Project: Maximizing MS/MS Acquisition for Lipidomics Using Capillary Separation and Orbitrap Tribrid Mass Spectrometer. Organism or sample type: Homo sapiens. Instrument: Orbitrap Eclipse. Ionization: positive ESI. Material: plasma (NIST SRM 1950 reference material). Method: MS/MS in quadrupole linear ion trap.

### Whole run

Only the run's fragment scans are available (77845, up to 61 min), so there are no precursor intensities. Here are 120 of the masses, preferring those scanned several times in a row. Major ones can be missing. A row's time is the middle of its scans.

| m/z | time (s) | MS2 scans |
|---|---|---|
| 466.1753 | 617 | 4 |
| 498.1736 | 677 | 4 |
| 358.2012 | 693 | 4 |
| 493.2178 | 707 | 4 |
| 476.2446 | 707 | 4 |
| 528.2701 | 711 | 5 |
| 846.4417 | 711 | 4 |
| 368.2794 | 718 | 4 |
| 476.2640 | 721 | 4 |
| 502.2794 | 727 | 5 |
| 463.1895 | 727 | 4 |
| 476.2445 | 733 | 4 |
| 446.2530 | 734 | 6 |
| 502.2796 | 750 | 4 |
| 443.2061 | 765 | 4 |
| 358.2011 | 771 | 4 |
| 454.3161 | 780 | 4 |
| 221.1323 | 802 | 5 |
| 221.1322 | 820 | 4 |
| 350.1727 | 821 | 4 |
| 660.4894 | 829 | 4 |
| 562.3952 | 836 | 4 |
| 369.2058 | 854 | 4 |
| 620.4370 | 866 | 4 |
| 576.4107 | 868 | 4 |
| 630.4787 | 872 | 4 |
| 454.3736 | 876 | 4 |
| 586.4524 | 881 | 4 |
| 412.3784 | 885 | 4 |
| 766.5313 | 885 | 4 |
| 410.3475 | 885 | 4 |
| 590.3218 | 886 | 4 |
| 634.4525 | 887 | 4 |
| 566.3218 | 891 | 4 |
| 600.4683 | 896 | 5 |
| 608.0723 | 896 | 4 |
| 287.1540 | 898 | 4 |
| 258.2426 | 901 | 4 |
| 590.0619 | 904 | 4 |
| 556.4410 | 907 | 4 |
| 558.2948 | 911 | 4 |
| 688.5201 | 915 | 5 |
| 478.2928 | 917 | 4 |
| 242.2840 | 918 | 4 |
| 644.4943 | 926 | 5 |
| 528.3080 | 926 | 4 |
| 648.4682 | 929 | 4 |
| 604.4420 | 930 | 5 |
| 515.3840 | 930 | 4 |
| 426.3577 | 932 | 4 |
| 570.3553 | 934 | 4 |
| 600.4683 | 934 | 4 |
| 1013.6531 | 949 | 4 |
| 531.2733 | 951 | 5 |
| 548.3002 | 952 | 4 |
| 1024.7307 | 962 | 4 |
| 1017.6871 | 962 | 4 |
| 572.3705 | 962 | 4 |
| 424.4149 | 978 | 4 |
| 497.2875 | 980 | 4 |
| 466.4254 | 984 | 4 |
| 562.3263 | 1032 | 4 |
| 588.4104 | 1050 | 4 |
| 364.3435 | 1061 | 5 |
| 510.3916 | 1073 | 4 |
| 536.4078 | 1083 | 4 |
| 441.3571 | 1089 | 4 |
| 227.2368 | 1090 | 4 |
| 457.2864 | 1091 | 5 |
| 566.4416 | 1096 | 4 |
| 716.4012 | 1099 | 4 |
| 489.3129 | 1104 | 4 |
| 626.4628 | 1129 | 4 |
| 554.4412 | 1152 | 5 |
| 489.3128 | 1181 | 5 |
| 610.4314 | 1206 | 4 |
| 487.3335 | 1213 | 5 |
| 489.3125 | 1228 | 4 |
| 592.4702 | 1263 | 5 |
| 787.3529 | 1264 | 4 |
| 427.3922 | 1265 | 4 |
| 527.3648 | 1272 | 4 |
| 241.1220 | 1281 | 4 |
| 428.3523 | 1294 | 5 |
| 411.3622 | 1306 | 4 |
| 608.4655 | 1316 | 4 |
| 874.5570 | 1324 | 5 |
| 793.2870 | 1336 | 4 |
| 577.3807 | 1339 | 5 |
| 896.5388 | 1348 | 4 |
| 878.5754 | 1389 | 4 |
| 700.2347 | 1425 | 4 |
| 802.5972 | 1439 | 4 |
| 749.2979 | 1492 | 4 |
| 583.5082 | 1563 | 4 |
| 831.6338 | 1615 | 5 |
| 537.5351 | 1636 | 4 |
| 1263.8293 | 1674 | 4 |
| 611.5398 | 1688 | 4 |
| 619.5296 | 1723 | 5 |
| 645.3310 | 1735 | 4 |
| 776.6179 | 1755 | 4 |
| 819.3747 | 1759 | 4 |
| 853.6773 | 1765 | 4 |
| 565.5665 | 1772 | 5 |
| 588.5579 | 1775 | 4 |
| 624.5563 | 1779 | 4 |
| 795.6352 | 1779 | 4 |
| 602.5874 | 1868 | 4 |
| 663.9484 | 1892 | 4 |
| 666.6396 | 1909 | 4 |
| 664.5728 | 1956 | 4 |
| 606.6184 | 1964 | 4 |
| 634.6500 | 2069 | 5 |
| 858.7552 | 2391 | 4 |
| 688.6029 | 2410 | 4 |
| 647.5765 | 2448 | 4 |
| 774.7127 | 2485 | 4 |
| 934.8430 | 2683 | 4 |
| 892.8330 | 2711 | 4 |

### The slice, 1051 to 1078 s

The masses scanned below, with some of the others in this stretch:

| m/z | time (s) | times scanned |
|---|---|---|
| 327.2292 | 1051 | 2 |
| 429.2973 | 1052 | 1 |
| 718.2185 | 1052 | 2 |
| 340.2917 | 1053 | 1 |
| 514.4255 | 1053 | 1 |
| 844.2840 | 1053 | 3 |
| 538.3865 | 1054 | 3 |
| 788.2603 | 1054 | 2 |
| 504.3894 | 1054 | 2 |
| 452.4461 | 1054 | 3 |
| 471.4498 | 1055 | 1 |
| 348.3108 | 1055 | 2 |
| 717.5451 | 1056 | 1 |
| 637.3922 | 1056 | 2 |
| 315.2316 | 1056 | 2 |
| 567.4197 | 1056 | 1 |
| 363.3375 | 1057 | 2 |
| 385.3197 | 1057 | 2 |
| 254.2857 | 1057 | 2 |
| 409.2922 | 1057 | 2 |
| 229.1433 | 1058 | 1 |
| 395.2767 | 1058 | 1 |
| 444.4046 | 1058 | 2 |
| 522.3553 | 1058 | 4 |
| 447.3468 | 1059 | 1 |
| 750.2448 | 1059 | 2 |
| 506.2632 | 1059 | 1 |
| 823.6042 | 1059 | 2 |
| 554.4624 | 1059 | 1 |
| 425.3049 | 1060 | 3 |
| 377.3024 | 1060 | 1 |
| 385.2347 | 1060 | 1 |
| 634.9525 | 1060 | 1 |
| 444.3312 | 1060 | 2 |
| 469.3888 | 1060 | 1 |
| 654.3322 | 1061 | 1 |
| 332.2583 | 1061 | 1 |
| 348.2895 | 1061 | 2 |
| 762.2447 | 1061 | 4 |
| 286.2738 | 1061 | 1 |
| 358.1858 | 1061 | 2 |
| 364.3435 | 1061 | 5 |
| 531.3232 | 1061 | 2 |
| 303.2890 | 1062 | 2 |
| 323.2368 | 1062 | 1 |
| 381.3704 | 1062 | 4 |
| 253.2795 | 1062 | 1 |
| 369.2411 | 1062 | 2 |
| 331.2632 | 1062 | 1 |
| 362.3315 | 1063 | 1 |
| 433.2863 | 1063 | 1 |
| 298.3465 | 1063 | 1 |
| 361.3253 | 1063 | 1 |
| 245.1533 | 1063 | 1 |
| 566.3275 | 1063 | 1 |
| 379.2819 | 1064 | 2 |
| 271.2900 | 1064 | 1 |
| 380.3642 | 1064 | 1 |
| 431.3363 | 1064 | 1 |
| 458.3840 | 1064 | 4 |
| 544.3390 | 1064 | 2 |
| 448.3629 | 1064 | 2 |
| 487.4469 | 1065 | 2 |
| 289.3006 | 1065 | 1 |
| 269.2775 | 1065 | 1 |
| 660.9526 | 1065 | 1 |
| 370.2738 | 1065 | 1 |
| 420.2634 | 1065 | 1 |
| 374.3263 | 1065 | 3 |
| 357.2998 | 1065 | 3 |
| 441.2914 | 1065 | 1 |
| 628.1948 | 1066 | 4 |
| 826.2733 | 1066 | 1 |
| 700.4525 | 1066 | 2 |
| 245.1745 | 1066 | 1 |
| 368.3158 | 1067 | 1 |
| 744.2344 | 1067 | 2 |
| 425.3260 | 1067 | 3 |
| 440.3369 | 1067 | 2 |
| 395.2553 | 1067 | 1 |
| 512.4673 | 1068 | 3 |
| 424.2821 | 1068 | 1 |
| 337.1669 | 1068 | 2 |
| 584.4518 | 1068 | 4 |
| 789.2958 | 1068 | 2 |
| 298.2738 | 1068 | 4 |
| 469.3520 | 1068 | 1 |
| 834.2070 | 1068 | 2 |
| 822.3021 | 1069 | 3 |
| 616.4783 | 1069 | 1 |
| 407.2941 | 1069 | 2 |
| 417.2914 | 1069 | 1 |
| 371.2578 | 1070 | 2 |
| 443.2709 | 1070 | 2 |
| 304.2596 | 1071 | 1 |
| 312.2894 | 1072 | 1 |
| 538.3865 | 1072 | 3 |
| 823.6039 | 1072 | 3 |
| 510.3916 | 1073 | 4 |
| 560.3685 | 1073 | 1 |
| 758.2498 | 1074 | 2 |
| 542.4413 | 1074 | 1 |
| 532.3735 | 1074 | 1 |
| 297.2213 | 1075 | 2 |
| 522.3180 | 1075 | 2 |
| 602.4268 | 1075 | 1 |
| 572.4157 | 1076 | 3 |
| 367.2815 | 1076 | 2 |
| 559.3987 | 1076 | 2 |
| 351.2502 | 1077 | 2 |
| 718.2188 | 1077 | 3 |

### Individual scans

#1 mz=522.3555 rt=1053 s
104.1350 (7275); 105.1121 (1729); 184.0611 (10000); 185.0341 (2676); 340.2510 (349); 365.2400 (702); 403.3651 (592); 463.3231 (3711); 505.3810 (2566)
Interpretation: The ion is C26H53NO7P+. A better scan would help confirm this. Some main peaks are unassigned, so the spectrum may be mixed.

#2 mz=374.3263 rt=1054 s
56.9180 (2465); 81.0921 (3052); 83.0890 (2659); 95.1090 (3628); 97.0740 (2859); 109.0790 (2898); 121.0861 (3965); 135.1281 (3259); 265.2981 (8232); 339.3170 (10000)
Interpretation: Best ion formula, uncertain: C21H44NO4+. Some main peaks are unassigned, so the spectrum may be mixed.

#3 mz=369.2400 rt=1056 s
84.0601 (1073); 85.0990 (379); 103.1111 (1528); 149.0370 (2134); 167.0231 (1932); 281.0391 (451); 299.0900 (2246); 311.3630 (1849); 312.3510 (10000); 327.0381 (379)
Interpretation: Best ion formula, uncertain: C19H38KO4+. This ion alone may not settle the call. Some main peaks are unassigned, so the spectrum may be mixed.

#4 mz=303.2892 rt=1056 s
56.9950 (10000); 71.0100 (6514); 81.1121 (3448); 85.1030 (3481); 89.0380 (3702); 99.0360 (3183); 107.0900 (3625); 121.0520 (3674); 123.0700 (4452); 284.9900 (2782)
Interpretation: No confident match or formula.

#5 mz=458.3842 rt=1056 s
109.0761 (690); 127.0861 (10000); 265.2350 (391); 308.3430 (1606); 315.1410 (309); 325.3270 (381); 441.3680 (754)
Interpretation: No confident match or formula.

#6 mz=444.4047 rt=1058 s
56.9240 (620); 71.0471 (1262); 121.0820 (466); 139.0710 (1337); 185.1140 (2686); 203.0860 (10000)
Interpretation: Best ion formula, uncertain: C26H54NO4+.

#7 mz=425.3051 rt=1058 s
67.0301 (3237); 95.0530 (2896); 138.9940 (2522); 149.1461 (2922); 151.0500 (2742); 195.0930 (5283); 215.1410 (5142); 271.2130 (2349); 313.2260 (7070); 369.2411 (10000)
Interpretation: Best ion formula, uncertain: C28H41O3+. A better scan would help confirm this. Some main peaks are unassigned, so the spectrum may be mixed.

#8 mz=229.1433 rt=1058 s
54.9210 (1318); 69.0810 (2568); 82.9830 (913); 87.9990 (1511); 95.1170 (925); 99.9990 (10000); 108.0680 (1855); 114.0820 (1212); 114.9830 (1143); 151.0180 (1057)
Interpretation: Unknown.

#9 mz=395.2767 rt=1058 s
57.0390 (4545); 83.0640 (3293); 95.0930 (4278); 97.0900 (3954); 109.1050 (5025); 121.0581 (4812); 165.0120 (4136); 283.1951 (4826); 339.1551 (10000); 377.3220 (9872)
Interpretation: Not annotated.

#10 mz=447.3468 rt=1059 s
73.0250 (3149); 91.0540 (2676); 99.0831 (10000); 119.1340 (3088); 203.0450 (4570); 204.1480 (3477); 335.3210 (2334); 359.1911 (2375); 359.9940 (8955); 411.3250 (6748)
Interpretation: Best ion formula, uncertain: C28H47O4+. Some main peaks are unassigned, so the spectrum may be mixed.

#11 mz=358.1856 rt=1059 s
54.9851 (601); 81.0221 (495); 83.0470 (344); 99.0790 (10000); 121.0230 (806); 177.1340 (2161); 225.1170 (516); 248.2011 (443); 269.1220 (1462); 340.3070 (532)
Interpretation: Best ion formula, uncertain: C17H28NO7+. A better scan would help confirm this.

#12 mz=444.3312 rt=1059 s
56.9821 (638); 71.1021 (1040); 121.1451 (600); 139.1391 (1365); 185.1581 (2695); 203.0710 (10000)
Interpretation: Best ion formula, uncertain: C24H46NO6+. A better scan would help confirm this.

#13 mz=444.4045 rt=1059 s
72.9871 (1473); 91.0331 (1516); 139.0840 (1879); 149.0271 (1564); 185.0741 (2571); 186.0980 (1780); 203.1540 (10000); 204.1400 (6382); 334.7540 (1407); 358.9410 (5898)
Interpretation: Best ion formula, uncertain: C26H54NO4+. A better scan would help confirm this. Some main peaks are unassigned, so the spectrum may be mixed.

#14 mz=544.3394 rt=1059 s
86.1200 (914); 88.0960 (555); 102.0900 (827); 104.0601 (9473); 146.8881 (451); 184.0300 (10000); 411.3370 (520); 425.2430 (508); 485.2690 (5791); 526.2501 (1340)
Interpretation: Best ion formula, uncertain: C28H51NO7P+. A better scan would help confirm this.

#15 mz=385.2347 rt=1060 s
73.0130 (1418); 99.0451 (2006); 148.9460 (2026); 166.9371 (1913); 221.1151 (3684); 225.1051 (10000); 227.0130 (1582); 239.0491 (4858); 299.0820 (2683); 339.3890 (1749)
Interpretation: Best ion formula, uncertain: C22H34NaO4+. This ion alone may not settle the call. Some main peaks are unassigned, so the spectrum may be mixed.

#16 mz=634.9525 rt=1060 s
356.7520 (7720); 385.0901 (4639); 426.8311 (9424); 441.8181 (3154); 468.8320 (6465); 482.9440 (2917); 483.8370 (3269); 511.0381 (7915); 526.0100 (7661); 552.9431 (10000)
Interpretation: Reads as inorganic or metal-containing ion. (p = 0.65)

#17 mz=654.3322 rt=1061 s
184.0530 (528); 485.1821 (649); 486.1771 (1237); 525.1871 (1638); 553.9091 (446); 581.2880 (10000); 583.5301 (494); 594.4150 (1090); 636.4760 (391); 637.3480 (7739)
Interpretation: Best ion formula, uncertain: C33H54NO8P2+. A better scan would help confirm this.

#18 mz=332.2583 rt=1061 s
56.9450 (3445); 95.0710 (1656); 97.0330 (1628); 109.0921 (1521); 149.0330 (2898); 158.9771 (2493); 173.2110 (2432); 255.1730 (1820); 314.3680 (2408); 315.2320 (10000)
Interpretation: The ion is C21H34NO2+. Some main peaks are unassigned, so the spectrum may be mixed.

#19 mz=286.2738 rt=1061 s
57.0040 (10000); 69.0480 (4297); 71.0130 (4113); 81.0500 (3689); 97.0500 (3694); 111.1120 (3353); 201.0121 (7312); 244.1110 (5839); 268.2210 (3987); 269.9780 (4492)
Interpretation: Best ion formula, uncertain: C17H36NO2+.

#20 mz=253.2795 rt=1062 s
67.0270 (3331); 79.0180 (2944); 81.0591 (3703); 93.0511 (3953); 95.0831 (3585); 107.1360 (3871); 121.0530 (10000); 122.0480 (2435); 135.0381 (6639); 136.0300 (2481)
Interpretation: Not annotated.

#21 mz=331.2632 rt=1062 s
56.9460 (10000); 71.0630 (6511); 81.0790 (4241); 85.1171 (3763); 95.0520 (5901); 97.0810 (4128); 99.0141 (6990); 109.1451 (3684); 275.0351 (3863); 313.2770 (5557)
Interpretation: Best ion formula, uncertain: C22H35O2+. Some main peaks are unassigned, so the spectrum may be mixed.

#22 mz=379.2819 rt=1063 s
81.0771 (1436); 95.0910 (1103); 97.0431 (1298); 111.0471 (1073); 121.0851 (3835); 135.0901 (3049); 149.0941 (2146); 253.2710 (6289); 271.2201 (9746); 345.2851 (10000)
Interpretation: Best ion formula, uncertain: C21H40NaO4+. This ion alone may not settle the call. Some main peaks are unassigned, so the spectrum may be mixed.

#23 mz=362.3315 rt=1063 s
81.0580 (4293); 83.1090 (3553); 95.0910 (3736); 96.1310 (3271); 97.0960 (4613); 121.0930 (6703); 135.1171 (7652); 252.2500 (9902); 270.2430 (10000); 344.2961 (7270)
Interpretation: Not annotated.

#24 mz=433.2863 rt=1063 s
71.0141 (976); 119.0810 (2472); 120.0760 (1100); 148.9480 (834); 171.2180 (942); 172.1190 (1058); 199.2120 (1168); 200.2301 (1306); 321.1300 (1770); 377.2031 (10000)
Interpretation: No confident match or formula.

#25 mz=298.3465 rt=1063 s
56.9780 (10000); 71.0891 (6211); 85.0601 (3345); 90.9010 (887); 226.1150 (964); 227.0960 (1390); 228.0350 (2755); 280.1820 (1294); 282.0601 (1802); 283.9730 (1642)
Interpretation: Best ion formula, uncertain: C20H44N+.

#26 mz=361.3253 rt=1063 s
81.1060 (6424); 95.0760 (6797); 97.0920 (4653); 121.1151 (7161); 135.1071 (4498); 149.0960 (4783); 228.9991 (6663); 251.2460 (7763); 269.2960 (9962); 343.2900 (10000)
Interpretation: Not annotated.

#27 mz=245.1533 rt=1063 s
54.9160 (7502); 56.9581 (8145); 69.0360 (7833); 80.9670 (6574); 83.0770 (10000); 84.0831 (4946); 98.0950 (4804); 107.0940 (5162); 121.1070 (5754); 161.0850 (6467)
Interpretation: No confident match or formula.

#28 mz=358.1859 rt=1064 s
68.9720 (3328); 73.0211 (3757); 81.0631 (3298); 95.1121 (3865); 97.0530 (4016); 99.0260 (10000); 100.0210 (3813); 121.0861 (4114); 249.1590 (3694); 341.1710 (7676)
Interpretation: Best ion formula, uncertain: C17H28NO7+. A better scan would help confirm this. Some main peaks are unassigned, so the spectrum may be mixed.

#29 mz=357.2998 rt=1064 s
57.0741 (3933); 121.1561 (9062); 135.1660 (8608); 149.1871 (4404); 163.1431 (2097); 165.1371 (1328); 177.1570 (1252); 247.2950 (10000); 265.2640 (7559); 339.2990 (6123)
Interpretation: The ion is C21H41O4+. A better scan would help confirm this. Some main peaks are unassigned, so the spectrum may be mixed.

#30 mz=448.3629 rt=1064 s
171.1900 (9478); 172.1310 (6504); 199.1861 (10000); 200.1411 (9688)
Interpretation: Best ion formula, uncertain: C24H50NO6+. This ion alone may not settle the call. Some main peaks are unassigned, so the spectrum may be mixed.

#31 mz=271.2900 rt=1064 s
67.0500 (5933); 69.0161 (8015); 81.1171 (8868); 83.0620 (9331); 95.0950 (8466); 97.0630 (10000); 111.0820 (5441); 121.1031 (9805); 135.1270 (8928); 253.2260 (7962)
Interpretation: Unknown.

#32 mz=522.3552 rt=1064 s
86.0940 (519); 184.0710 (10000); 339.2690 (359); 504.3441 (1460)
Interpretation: The ion is C26H53NO7P+. A better scan would help confirm this.

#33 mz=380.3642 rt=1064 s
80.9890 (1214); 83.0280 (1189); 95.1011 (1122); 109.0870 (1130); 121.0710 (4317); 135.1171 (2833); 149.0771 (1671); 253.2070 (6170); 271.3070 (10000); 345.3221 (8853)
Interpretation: Unassigned.

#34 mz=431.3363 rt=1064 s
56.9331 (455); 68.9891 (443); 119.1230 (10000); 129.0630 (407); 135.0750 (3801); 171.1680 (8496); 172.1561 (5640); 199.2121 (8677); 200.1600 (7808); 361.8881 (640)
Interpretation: Best ion formula, uncertain: C24H47O6+. A better scan would help confirm this. Some main peaks are unassigned, so the spectrum may be mixed.

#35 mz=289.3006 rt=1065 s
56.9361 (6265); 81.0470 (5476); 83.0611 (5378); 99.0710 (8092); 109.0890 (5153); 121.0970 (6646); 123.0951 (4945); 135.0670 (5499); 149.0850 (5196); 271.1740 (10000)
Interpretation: Unassigned.

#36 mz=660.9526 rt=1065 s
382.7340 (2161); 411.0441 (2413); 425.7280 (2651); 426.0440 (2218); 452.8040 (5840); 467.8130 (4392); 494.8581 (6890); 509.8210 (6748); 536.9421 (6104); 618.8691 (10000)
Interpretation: Reads as inorganic or metal-containing ion. (p = 0.65)

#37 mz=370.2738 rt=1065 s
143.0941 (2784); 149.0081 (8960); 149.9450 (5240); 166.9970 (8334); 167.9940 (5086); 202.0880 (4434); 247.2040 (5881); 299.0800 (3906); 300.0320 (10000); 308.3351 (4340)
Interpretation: No annotation.

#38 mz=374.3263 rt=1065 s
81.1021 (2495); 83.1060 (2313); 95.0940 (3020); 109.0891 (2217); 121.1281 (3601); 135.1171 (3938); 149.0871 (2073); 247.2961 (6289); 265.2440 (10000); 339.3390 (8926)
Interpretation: The ion is C21H44NO4+. A better scan would help confirm this. Some main peaks are unassigned, so the spectrum may be mixed.

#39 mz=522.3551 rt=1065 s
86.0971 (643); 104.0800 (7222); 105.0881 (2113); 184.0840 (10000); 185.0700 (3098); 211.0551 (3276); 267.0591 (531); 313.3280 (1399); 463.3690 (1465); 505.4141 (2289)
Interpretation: The ion is C26H53NO7P+. A better scan would help confirm this. Some main peaks are unassigned, so the spectrum may be mixed.

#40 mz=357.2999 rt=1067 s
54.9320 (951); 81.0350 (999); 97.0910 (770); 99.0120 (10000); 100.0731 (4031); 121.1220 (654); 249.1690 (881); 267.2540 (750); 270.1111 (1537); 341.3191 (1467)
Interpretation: The ion is C21H41O4+. A better scan would help confirm this. Some main peaks are unassigned, so the spectrum may be mixed.

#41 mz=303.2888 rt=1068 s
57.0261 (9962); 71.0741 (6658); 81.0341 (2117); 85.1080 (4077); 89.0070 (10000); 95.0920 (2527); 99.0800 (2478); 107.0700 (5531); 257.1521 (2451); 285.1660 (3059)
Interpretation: No annotation.

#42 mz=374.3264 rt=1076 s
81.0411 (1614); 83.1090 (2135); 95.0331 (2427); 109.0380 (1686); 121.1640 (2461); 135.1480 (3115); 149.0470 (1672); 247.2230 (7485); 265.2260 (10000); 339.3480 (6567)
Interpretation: The ion is C21H44NO4+. A better scan would help confirm this. Some main peaks are unassigned, so the spectrum may be mixed.

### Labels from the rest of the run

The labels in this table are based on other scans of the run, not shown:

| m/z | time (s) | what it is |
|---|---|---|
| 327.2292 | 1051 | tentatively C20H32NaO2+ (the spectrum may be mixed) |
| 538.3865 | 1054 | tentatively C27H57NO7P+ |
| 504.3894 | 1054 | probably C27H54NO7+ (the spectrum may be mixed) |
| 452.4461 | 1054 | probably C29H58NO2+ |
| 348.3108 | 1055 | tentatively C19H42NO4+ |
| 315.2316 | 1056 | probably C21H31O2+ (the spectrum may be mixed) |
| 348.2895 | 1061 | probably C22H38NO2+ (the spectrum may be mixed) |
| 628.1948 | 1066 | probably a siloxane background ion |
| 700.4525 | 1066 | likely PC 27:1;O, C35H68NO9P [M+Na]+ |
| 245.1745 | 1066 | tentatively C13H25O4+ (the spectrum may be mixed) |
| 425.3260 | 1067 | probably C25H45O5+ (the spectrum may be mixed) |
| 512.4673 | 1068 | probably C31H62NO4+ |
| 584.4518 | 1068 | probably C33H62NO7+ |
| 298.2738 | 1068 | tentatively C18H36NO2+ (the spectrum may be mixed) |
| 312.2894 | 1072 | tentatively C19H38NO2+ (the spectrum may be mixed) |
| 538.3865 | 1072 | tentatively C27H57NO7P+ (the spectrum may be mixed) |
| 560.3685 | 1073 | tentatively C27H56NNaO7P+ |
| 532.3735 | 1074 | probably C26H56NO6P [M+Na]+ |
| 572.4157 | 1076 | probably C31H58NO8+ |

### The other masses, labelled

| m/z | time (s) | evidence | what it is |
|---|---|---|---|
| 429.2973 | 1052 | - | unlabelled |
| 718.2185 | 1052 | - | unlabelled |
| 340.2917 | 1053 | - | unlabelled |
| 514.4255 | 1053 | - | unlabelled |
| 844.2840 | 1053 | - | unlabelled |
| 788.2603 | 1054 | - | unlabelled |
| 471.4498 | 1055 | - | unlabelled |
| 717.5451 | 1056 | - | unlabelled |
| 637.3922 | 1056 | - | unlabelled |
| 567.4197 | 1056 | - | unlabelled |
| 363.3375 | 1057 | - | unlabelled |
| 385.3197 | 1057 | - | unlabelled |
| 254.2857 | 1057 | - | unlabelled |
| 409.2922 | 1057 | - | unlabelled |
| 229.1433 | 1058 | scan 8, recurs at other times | unlabelled (perhaps background, or a peak's tail) |
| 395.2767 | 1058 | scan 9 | unlabelled |
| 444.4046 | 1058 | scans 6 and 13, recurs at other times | tentatively C26H54NO4+ (perhaps background, or a peak's tail) |
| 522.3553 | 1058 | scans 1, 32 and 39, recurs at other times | probably C26H53NO7P+ (the spectrum may be mixed) (perhaps background, or a peak's tail) |
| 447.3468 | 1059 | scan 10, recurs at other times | tentatively C28H47O4+ (the spectrum may be mixed) (perhaps background, or a peak's tail) |
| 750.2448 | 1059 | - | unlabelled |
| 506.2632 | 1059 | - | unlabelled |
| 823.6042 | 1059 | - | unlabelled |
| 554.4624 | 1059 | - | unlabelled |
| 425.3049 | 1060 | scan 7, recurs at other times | tentatively C28H41O3+ (the spectrum may be mixed) (perhaps background, or a peak's tail) |
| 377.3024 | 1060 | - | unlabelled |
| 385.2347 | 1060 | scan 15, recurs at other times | tentatively C22H34NaO4+ (the spectrum may be mixed) (perhaps background, or a peak's tail) |
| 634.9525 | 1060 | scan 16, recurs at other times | probably an inorganic or metal-containing ion (perhaps background, or a peak's tail) |
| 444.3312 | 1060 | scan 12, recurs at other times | tentatively C24H46NO6+ (perhaps background, or a peak's tail) |
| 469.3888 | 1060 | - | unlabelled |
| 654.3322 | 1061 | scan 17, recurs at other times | tentatively C33H54NO8P2+ (perhaps background, or a peak's tail) |
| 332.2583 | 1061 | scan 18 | probably C21H34NO2+ (the spectrum may be mixed) |
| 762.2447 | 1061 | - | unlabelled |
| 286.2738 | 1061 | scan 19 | tentatively C17H36NO2+ |
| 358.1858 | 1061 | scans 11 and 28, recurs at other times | tentatively C17H28NO7+ (perhaps background, or a peak's tail) |
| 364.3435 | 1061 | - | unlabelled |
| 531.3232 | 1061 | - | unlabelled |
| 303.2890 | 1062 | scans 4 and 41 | unlabelled |
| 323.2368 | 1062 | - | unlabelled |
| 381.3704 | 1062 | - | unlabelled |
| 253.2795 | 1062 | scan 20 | unlabelled |
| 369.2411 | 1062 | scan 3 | tentatively C19H38KO4+ (the spectrum may be mixed) |
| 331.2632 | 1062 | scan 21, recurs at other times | tentatively C22H35O2+ (the spectrum may be mixed) (perhaps background, or a peak's tail) |
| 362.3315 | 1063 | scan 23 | unlabelled |
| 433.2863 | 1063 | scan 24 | unlabelled |
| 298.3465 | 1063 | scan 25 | tentatively C20H44N+ |
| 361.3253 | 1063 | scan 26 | unlabelled |
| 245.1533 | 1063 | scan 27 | unlabelled |
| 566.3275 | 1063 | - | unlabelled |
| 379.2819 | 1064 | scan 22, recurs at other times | tentatively C21H40NaO4+ (the spectrum may be mixed) (perhaps background, or a peak's tail) |
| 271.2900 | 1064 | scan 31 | unlabelled |
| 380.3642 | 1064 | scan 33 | unlabelled |
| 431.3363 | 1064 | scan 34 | tentatively C24H47O6+ (the spectrum may be mixed) |
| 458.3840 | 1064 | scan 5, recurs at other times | unlabelled (perhaps background, or a peak's tail) |
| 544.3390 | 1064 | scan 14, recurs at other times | tentatively C28H51NO7P+ (perhaps background, or a peak's tail) |
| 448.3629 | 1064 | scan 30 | tentatively C24H50NO6+ (the spectrum may be mixed) |
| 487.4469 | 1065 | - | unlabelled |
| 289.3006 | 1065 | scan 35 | unlabelled |
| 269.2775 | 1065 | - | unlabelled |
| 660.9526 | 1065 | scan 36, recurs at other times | probably an inorganic or metal-containing ion (perhaps background, or a peak's tail) |
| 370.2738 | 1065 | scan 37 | unlabelled |
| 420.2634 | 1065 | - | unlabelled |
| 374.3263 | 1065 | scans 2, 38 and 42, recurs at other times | tentatively C21H44NO4+ (the spectrum may be mixed) (perhaps background, or a peak's tail) |
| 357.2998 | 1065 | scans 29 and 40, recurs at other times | probably C21H41O4+ (the spectrum may be mixed) (perhaps background, or a peak's tail) |
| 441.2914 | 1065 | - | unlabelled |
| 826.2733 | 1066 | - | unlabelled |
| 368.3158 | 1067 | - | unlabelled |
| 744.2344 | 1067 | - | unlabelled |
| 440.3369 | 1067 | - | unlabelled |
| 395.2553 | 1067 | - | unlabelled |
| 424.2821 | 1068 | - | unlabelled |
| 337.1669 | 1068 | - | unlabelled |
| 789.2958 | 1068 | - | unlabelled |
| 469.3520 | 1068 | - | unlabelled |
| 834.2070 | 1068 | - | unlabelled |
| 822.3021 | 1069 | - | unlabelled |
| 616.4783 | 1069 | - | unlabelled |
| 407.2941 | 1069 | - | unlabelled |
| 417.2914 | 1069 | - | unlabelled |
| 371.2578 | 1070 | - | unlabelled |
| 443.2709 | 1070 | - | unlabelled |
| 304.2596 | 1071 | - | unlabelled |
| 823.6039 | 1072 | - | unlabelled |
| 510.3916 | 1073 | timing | probably [M+H]+ of the molecule that gives 532.3735 (C26H56NO6P) |
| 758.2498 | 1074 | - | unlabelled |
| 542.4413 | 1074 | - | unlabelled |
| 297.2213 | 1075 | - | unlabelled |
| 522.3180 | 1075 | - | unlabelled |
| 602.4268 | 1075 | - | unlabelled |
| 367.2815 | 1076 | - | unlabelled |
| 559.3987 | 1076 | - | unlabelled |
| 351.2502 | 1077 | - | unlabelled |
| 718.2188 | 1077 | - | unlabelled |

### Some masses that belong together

- At 1074 s, 2 masses probably come from one molecule, C26H56NO6P: 532.3735 [M+Na]+ and 510.3916 [M+H]+.